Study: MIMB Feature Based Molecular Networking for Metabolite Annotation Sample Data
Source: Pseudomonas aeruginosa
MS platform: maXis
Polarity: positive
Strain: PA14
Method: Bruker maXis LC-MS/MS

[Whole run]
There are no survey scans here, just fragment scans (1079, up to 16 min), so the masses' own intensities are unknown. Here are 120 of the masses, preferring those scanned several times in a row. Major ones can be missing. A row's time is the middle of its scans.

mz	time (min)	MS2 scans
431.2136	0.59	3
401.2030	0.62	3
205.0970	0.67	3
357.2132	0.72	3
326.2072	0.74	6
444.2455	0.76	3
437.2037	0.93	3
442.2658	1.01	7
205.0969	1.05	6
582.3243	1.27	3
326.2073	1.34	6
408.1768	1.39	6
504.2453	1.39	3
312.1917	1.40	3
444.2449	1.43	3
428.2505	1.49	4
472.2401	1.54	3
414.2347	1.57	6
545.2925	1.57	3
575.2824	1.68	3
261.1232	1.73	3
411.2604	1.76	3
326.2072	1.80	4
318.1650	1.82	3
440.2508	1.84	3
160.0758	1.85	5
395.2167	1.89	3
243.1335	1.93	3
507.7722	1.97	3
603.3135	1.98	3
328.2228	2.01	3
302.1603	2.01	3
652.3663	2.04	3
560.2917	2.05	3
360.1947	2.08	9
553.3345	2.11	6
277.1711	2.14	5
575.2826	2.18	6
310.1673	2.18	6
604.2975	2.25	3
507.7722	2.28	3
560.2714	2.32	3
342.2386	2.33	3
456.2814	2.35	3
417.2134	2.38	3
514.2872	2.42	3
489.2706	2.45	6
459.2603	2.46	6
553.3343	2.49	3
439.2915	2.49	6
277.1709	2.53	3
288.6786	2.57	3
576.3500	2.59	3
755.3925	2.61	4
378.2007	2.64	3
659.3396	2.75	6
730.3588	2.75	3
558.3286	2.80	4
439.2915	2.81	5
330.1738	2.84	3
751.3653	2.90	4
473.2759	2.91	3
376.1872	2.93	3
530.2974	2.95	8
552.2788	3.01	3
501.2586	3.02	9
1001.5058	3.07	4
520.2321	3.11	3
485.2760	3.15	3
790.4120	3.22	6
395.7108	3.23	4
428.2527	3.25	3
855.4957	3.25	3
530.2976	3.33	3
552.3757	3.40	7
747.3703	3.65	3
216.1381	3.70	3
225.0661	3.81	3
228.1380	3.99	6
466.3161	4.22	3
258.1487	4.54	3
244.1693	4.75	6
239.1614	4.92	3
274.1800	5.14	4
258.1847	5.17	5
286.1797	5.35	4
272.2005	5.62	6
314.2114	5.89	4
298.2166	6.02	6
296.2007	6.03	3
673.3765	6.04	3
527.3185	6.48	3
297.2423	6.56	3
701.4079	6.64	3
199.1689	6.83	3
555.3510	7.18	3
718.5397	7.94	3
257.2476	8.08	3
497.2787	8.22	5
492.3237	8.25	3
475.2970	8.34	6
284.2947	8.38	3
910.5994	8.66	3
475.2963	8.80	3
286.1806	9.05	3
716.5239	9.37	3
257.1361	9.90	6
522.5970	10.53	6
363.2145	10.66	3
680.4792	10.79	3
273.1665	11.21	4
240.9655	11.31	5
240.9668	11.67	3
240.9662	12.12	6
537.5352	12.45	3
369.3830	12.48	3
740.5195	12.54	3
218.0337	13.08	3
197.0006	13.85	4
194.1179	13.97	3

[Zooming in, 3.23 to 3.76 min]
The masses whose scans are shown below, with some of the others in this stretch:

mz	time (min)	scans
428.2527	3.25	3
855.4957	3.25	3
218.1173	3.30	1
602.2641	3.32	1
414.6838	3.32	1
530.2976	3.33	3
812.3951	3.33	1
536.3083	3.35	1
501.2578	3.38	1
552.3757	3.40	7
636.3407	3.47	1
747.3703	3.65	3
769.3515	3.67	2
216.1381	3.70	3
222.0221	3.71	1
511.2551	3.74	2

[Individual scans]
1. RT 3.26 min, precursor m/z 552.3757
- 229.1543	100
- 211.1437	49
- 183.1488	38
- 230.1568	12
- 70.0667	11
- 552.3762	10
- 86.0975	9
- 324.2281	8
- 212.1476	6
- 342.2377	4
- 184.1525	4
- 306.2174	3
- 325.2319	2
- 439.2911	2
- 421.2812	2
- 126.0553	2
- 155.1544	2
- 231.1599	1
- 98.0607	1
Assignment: Ion C28H50N5O6+, likely [M+H]+ of C28H49N5O6; structure open. Class: Carboxylic acids and derivatives.
Candidates for C28H49N5O6 [M+H]+, with the chance of each:
  CC(C)CC(N)C(=O)N1CCCC1C(=O)NC(CC(C)C)C(=O)N1CCCC1C(=O)NC(CC(C)C)C(=O)O (0.33)
  CCC(C)C(N)C(=O)N1CCCC1C(=O)NC(C(=O)N1CCCC1C(=O)NC(C(=O)O)C(C)CC)C(C)CC (in silico) (0.10)
  not listed (0.57)
Fragment ions:
  552.3762 C28H50N5O6+ (precursor)
  324.2281 C17H30N3O3+
  229.1543 C11H21N2O3+
  211.1437 C11H19N2O2+
  183.1488 C10H19N2O+
  86.0975 C5H12N+

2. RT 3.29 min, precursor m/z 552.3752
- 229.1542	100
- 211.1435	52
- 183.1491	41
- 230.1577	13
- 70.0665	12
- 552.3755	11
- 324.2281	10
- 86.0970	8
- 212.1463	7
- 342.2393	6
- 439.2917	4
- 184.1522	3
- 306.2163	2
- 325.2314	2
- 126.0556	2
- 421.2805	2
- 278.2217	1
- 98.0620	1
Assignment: Ion C28H50N5O6+, likely [M+H]+ of C28H49N5O6; structure open. Class: Carboxylic acids and derivatives.
Candidates for C28H49N5O6 [M+H]+, with the chance of each:
  CC(C)CC(N)C(=O)N1CCCC1C(=O)NC(CC(C)C)C(=O)N1CCCC1C(=O)NC(CC(C)C)C(=O)O (0.33)
  CCC(C)C(N)C(=O)N1CCCC1C(=O)NC(C(=O)N1CCCC1C(=O)NC(C(=O)O)C(C)CC)C(C)CC (in silico) (0.10)
  not listed (0.57)
Fragment ions:
  552.3755 C28H50N5O6+ (precursor)
  342.2393 C17H32N3O4+
  324.2281 C17H30N3O3+
  229.1542 C11H21N2O3+
  183.1491 C10H19N2O+
  86.0970 C5H12N+

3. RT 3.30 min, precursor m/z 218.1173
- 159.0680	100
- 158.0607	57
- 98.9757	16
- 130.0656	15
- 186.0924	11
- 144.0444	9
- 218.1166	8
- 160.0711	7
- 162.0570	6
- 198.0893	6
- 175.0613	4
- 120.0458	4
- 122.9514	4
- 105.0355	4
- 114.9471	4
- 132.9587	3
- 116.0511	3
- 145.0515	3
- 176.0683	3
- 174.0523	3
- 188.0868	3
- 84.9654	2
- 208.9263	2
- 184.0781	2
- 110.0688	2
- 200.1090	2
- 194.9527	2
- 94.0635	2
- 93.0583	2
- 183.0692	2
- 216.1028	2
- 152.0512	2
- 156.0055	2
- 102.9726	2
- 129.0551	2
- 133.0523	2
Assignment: Ion C13H16NO2+, likely [M+H]+ of C13H15NO2; structure open. Class: Quinolines and derivatives. A better scan would help confirm this.
Candidates for C13H15NO2 [M+H]+, with the chance of each:
  2-butyl-1-hydroxyquinolin-4-one, CCCCc1cc(=O)c2ccccc2n1O (0.09)
  CC(C)Cc1cc(=O)c2ccccc2n1O (in silico) (0.05)
  not listed (0.86)
Fragment ions:
  218.1166 C13H16NO2+ (precursor)
  186.0924 C12H12NO+ loss of CH4O
  159.0680 C10H9NO+•
  158.0607 C10H8NO+ loss of C3H8O
  144.0444 C9H6NO+ loss of C4H10O
  130.0656 C9H8N+ loss of C4H8O2

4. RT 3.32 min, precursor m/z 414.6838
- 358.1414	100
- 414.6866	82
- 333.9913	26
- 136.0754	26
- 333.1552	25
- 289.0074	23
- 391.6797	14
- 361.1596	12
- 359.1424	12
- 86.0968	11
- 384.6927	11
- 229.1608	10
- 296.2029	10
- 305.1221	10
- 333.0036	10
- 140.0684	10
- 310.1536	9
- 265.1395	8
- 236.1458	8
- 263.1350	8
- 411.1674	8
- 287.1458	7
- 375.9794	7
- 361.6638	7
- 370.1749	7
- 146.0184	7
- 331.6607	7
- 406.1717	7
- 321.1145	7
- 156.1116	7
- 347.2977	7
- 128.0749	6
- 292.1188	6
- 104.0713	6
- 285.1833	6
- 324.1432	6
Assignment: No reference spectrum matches. Formula: undetermined. Small ions: 104.0713 C4H10NO2+, 86.0968 C5H12N+.

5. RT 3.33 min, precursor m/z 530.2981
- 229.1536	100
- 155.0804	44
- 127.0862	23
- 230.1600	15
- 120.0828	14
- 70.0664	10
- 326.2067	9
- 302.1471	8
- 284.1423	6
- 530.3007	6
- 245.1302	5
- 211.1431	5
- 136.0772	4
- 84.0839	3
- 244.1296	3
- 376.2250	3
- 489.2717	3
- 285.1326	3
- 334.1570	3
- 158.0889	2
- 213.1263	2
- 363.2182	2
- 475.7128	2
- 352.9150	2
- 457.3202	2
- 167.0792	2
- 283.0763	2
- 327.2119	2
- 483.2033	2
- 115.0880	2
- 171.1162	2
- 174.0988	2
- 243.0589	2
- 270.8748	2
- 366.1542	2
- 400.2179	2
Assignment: Ion C27H40N5O6+, likely [M+H]+ of C27H39N5O6; structure open. Class: Polypeptides.
Candidates for C27H39N5O6 [M+H]+, with the chance of each:
  CCC(C)C(NC(=O)C1CCCN1C(=O)C(Cc1ccccc1)NC(=O)C1CCCN1C(=O)CN)C(=O)O (0.49)
  CC(C)CC(NC(=O)C1CCCN1C(=O)C(Cc1ccccc1)NC(=O)C1CCCN1C(=O)CN)C(=O)O (0.21)
  not listed (0.30)
Fragment ions:
  530.3007 C27H40N5O6+ (precursor)
  326.2067 C16H28N3O4+
  302.1471 C11H20N5O5+
  284.1423 C21H18N+
  245.1302 C14H17N2O2+
  155.0804 C5H9N5O+•
  127.0862 C6H11N2O+
  70.0664 C4H8N+

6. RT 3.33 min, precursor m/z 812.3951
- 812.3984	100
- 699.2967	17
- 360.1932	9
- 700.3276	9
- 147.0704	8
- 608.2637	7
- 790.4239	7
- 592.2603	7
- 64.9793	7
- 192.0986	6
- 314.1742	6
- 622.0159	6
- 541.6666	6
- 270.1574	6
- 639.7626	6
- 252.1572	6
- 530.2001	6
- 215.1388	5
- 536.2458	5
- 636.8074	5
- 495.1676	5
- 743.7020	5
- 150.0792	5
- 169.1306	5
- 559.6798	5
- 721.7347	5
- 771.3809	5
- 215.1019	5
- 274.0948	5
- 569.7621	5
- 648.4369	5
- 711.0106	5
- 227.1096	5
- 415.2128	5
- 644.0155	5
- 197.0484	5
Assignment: [M+Na]+ of C41H55N7O9; a weak lead is CCC(C)C(NC(=O)C1CCCN1C(=O)CNC(=O)C1CCCN1C(=O)C(Cc1ccccc1)NC(=O)C1CCCN1C(=O)C(N)Cc1ccc(O)cc1)C(=O)O or something close to it. This ion alone may not settle the call.
Fragment ions:
  812.3984 C41H55N7NaO9+ (precursor)
  771.3809 C40H54N5NaO9+•
  215.1388 C10H19N2O3+
  197.0484 C12H7NO2+•
  169.1306 C7H18N2NaO+
  150.0792 C8H10N2O+•

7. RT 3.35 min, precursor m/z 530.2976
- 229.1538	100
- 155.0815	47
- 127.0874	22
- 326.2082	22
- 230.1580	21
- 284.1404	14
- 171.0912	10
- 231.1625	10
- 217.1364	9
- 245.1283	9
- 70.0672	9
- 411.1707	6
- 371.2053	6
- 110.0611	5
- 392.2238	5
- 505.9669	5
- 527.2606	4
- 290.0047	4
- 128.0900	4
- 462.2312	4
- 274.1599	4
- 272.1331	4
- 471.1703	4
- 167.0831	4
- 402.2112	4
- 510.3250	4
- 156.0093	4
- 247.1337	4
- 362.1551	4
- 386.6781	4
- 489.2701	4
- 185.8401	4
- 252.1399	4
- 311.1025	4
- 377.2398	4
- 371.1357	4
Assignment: Tentative composition C27H40N5O6+.
Candidates for C27H39N5O6 [M+H]+, with the chance of each:
  CCC(C)C(NC(=O)C1CCCN1C(=O)C(Cc1ccccc1)NC(=O)C1CCCN1C(=O)CN)C(=O)O (0.20)
  CC=C(NC(=O)C(C)N)C(=O)NC(Cc1ccccc1)C(=O)N1CCCC1C(=O)NC(CC(C)C)C(=O)O (in silico) (0.03)
  not listed (0.77)
Fragment ions:
  392.2238 C25H30NO3+
  326.2082 C16H28N3O4+
  284.1404 C16H18N3O2+
  274.1599 C20H20N+
  245.1283 C14H17N2O2+
  171.0912 C11H11N2+
  167.0831 C8H11N2O2+
  155.0815 C7H11N2O2+
  127.0874 C6H11N2O+
  110.0611 C6H8NO+

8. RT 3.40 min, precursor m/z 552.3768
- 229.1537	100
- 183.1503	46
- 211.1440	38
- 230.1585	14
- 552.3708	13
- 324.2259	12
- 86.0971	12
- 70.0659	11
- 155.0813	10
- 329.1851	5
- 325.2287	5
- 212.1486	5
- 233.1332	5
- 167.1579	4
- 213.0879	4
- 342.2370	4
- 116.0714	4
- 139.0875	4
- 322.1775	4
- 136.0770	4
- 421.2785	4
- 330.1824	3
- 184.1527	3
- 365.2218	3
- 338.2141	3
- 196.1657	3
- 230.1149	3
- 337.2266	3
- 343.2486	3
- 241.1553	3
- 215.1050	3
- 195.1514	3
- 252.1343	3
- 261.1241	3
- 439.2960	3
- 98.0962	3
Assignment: Ion C28H50N5O6+, likely [M+H]+ of C28H49N5O6; structure open.
Candidates for C28H49N5O6 [M+H]+, with the chance of each:
  CCC(C)C(N)C(=O)N1CCCC1C(=O)NC(C(=O)N1CCCC1C(=O)NC(C(=O)O)C(C)CC)C(C)CC (in silico) (0.10)
  CC(C)CC(N)C(=O)N1CCCC1C(=O)NC(CC(C)C)C(=O)N1CCCC1C(=O)NC(CC(C)C)C(=O)O (0.04)
  not listed (0.86)
Fragment ions:
  552.3708 C28H50N5O6+ (precursor)
  342.2370 C12H32N5O6+
  324.2259 C12H30N5O5+
  233.1332 C18H17+
  213.0879 C9H13N2O4+
  211.1440 C11H19N2O2+
  183.1503 C10H19N2O+
  155.0813 C7H11N2O2+
  139.0875 C7H11N2O+
  116.0714 C5H10NO2+
  86.0971 C5H12N+
  70.0659 C4H8N+

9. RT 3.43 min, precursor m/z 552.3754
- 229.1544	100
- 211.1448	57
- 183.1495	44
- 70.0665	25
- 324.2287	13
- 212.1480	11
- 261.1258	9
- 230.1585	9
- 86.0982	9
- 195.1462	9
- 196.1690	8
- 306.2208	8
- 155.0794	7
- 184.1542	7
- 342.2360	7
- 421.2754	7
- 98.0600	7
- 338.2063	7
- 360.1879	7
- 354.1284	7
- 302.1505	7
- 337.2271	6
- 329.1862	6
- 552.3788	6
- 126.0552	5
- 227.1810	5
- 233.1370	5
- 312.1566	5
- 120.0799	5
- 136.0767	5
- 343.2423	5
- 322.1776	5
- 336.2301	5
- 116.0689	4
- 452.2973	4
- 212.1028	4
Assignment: Ion C28H50N5O6+, likely [M+H]+ of C28H49N5O6; structure open.
Candidates for C28H49N5O6 [M+H]+, with the chance of each:
  CC(C)CC(N)C(=O)N1CCCC1C(=O)NC(CC(C)C)C(=O)N1CCCC1C(=O)NC(CC(C)C)C(=O)O (0.15)
  CCC(C)C(N)C(=O)N1CCCC1C(=O)NC(C(=O)N1CCCC1C(=O)NC(C(=O)O)C(C)CC)C(C)CC (in silico) (0.03)
  not listed (0.82)
Fragment ions:
  552.3788 C28H50N5O6+ (precursor)
  360.1879 C14H26N5O6+
  342.2360 C12H32N5O6+
  336.2301 C18H30N3O3+
  324.2287 C17H30N3O3+
  322.1776 C16H24N3O4+
  312.1566 C14H22N3O5+
  302.1505 C16H20N3O3+
  229.1544 C11H21N2O3+
  227.1810 C17H23+
  212.1028 C9H14N3O3+
  211.1448 C11H19N2O2+
  196.1690 C12H22NO+
  195.1462 C6H19N4O3+
  183.1495 C10H19N2O+
  136.0767 C8H10NO+
  126.0552 C6H8NO2+
  120.0799 C8H10N+
  98.0600 C5H8NO+
  70.0665 C4H8N+

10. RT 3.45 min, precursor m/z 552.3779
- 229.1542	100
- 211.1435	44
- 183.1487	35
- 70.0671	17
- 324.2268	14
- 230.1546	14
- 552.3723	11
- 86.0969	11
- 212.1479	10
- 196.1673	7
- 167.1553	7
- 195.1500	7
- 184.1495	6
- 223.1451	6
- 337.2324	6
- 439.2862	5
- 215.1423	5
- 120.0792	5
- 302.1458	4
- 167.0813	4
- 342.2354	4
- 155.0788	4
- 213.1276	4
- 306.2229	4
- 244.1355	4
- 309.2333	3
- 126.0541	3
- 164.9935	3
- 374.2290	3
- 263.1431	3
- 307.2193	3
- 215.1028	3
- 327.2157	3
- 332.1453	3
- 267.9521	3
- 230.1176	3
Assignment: Ion C28H50N5O6+, likely [M+H]+ of C28H49N5O6; structure open.
Candidates for C28H49N5O6 [M+H]+, with the chance of each:
  CC(C)CC(N)C(=O)N1CCCC1C(=O)NC(CC(C)C)C(=O)N1CCCC1C(=O)NC(CC(C)C)C(=O)O (0.15)
  CCC(C)C(N)C(=O)N1CCCC1C(=O)NC(C(=O)N1CCCC1C(=O)NC(C(=O)O)C(C)CC)C(C)CC (in silico) (0.03)
  not listed (0.82)
Fragment ions:
  552.3723 C28H50N5O6+ (precursor)
  342.2354 C12H32N5O6+
  302.1458 C11H20N5O5+
  229.1542 C11H21N2O3+
  223.1451 C12H19N2O2+
  195.1500 C11H19N2O+
  183.1487 C10H19N2O+
  167.1553 C10H19N2+
  167.0813 C8H11N2O2+
  86.0969 C5H12N+

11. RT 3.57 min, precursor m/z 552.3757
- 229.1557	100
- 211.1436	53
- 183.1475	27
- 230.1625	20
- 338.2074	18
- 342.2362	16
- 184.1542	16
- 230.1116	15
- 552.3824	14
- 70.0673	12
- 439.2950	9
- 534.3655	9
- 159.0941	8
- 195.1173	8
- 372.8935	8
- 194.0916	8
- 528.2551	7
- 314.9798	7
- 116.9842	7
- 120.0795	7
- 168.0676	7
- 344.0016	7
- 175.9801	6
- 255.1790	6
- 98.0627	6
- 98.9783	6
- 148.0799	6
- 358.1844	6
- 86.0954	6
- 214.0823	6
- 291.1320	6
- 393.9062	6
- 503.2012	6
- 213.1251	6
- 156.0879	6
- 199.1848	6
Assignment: Ion C28H50N5O6+, likely [M+H]+ of C28H49N5O6; structure open. Class: Carboxylic acids and derivatives.
Candidates for C28H49N5O6 [M+H]+, with the chance of each:
  CCC(C)C(N)C(=O)N1CCCC1C(=O)NC(C(=O)N1CCCC1C(=O)NC(C(=O)O)C(C)CC)C(C)CC (in silico) (0.20)
  CC(C)CC(N)C(=O)N1CCCC1C(=O)NC(CC(C)C)C(=O)N1CCCC1C(=O)NC(CC(C)C)C(=O)O (0.06)
  not listed (0.74)
Fragment ions:
  552.3824 C28H50N5O6+ (precursor)
  534.3655 C28H48N5O5+ loss of H2O
  342.2362 C12H32N5O6+
  338.2074 C17H28N3O4+
  291.1320 C10H19N4O6+
  230.1625 C9H20N5O2+
  229.1557 C11H21N2O3+
  214.0823 C8H12N3O4+
  213.1251 C10H17N2O3+
  211.1436 C11H19N2O2+
  195.1173 C15H15+
  194.0916 C9H12N3O2+
  156.0879 C5H10N5O+

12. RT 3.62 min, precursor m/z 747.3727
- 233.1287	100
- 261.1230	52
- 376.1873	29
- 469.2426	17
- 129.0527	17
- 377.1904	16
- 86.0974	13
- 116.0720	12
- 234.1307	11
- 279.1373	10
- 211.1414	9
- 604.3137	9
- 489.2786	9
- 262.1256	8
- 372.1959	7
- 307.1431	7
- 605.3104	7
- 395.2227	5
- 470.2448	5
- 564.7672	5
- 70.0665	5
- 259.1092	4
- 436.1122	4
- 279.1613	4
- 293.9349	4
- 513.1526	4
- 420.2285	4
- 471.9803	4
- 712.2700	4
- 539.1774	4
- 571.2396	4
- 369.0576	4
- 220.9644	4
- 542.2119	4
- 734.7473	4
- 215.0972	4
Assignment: Ion C39H51N6O9+, likely [M+H]+ of C39H50N6O9; structure open. Class: Polypeptides.
Fragment ions:
  604.3137 C33H42N5O6+
  513.1526 C30H25O8+
  420.2285 C25H30N3O3+
  376.1873 C19H26N3O5+
  261.1230 C14H17N2O3+
  259.1092 C14H15N2O3+
  233.1287 C13H17N2O2+
  211.1414 C6H19N4O4+
  116.0720 C5H10NO2+
  86.0974 C5H12N+

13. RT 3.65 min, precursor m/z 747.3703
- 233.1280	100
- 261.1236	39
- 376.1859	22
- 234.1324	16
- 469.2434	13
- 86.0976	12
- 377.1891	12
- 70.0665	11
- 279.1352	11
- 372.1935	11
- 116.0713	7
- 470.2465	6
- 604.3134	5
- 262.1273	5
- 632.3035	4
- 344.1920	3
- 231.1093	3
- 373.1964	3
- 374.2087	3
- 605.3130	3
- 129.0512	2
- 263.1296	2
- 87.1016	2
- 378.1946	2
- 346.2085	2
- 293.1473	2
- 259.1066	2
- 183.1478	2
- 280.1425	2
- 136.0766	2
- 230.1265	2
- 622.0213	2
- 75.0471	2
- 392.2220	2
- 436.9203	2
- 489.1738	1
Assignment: Ion C39H51N6O9+, likely [M+H]+ of C39H50N6O9; structure open.
Fragment ions:
  604.3134 C33H42N5O6+
  372.1935 C20H26N3O4+
  261.1236 C14H17N2O3+
  233.1280 C13H17N2O2+
  116.0713 C5H10NO2+
  86.0976 C5H12N+

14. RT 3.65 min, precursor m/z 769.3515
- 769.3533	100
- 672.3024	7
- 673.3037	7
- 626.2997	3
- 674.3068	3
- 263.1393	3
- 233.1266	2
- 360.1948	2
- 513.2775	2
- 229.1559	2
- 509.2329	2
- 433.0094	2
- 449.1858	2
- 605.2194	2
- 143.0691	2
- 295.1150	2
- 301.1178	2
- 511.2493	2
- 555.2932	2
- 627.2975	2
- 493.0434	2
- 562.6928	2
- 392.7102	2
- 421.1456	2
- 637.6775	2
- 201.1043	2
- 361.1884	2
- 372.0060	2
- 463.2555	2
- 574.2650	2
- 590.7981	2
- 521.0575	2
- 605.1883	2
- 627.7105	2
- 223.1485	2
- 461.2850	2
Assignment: Comes out with scan 12, and the two masses fit one molecule, C39H50N6O9, as [M+H]+ there and [M+Na]+ here. That would make the ion C39H50N6NaO9+.
Fragment ions:
  769.3533 C39H50N6NaO9+ (precursor)
  263.1393 C14H19N2O3+
  223.1485 C17H19+

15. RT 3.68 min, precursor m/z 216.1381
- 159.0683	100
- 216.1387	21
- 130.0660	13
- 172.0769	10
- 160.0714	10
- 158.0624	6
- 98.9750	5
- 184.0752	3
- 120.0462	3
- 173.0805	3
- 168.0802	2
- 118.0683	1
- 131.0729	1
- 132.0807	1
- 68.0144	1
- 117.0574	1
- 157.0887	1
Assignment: [M+H]+ of C14H17NO; best candidate, uncertain: Pseudane V, CCCCCc1cc(=O)c2ccccc2[nH]1. Class: Quinolines and derivatives.
Candidates for C14H17NO [M+H]+, with the chance of each:
  Pseudane V, CCCCCc1cc(=O)c2ccccc2[nH]1 (0.54)
  2-isopentylquinoline-4-one, CC(C)CCc1cc(=O)c2ccccc2[nH]1 (0.10)
  not listed (0.36)
Fragment ions:
  216.1387 C14H18NO+ (precursor)
  172.0769 C11H10NO+ loss of C3H8
  159.0683 C10H9NO+•
  130.0660 C9H8N+ loss of C5H10O

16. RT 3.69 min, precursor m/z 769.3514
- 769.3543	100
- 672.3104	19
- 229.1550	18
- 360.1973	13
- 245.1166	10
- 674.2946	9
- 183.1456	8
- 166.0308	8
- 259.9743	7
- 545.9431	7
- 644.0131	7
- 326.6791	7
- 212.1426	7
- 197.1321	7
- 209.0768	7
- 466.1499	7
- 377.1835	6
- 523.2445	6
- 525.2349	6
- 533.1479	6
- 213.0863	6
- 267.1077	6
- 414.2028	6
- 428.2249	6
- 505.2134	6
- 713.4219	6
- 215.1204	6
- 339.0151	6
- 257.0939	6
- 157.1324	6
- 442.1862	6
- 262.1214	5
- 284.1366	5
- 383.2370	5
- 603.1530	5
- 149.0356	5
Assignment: Appears at about the same time as scan 12, and the two masses fit one molecule, C39H50N6O9, as [M+H]+ there and [M+Na]+ here. That would make the ion C39H50N6NaO9+.
Fragment ions:
  769.3543 C39H50N6NaO9+ (precursor)
  229.1550 C11H21N2O3+
  197.1321 C15H17+

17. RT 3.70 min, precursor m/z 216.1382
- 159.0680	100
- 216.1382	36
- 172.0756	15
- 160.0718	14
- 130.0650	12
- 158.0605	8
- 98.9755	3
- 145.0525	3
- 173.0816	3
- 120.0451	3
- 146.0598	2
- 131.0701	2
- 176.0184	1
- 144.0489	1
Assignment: [M+H]+ of C14H17NO; best candidate, uncertain: Pseudane V, CCCCCc1cc(=O)c2ccccc2[nH]1. Class: Quinolines and derivatives.
Candidates for C14H17NO [M+H]+, with the chance of each:
  Pseudane V, CCCCCc1cc(=O)c2ccccc2[nH]1 (0.55)
  2-isopentylquinoline-4-one, CC(C)CCc1cc(=O)c2ccccc2[nH]1 (0.10)
  not listed (0.35)
Fragment ions:
  216.1382 C14H18NO+ (precursor)
  172.0756 C11H10NO+ loss of C3H8
  159.0680 C10H9NO+•
  158.0605 C10H8NO+ loss of C4H10
  130.0650 C9H8N+ loss of C5H10O

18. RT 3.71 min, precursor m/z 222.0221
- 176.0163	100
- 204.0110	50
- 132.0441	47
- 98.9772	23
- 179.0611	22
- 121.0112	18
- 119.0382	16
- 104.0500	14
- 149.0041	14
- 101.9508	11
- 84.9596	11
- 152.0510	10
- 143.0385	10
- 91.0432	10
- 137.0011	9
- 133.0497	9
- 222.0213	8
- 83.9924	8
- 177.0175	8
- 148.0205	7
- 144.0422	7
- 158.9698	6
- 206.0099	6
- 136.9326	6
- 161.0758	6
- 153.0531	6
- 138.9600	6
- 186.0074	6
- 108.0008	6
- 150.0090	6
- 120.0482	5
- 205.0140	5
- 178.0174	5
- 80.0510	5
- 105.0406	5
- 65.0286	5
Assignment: Ion C10H8NO3S+, likely [M+H]+ of C10H7NO3S; structure open. A better scan would help confirm this.
Fragment ions:
  222.0213 C10H8NO3S+ (precursor)
  204.0110 C10H6NO2S+ loss of H2O
  176.0163 C9H6NOS+ loss of CH2O2
  132.0441 C8H6NO+ loss of C2H2O2S
  121.0112 C7H5S+
  104.0500 C7H6N+
  98.9772 C3HNOS+•

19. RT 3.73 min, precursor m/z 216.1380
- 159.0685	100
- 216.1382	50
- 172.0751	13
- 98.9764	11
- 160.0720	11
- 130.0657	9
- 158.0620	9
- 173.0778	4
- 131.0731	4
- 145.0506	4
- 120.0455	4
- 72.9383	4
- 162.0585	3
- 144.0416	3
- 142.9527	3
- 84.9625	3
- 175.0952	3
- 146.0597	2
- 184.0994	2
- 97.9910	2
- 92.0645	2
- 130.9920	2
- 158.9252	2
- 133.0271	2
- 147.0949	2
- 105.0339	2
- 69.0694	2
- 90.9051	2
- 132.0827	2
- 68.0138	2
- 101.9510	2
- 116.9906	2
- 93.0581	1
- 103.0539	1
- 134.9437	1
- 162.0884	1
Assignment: [M+H]+ of C14H17NO; a weak lead is 4-pentyl-1H-quinolin-2-one, CCCCCc1cc(=O)[nH]c2ccccc12 or something close to it. A better scan would help confirm this.
Fragment ions:
  216.1382 C14H18NO+ (precursor)
  172.0751 C11H10NO+ loss of C3H8
  159.0685 C10H9NO+•
  130.0657 C9H8N+ loss of C5H10O

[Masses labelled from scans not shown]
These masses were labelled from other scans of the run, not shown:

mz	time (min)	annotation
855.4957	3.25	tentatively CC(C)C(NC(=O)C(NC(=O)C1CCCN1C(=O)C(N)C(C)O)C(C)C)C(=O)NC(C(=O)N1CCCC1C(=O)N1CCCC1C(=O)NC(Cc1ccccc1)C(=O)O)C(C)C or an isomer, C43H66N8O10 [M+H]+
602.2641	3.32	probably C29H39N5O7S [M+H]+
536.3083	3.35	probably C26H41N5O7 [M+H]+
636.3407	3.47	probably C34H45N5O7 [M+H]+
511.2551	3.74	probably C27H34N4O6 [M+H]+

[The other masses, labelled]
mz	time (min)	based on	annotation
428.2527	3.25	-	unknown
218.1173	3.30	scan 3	probably C13H15NO2 [M+H]+
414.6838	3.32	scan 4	unknown
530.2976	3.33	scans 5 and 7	probably C27H39N5O6 [M+H]+
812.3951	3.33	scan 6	tentatively CCC(C)C(NC(=O)C1CCCN1C(=O)CNC(=O)C1CCCN1C(=O)C(Cc1ccccc1)NC(=O)C1CCCN1C(=O)C(N)Cc1ccc(O)cc1)C(=O)O or an isomer, C41H55N7O9 [M+Na]+
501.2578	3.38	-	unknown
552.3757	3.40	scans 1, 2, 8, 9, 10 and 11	probably C28H49N5O6 [M+H]+
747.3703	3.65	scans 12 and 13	probably C39H50N6O9 [M+H]+
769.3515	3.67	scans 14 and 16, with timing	probably [M+Na]+ of the molecule that gives 747.3703 (C39H50N6O9)
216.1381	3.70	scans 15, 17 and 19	tentatively Pseudane V, C14H17NO [M+H]+
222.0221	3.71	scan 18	probably C10H7NO3S [M+H]+

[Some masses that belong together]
- At 3.65 min, 2 masses probably come from one molecule, C39H50N6O9: 747.3703 [M+H]+ and 769.3515 [M+Na]+.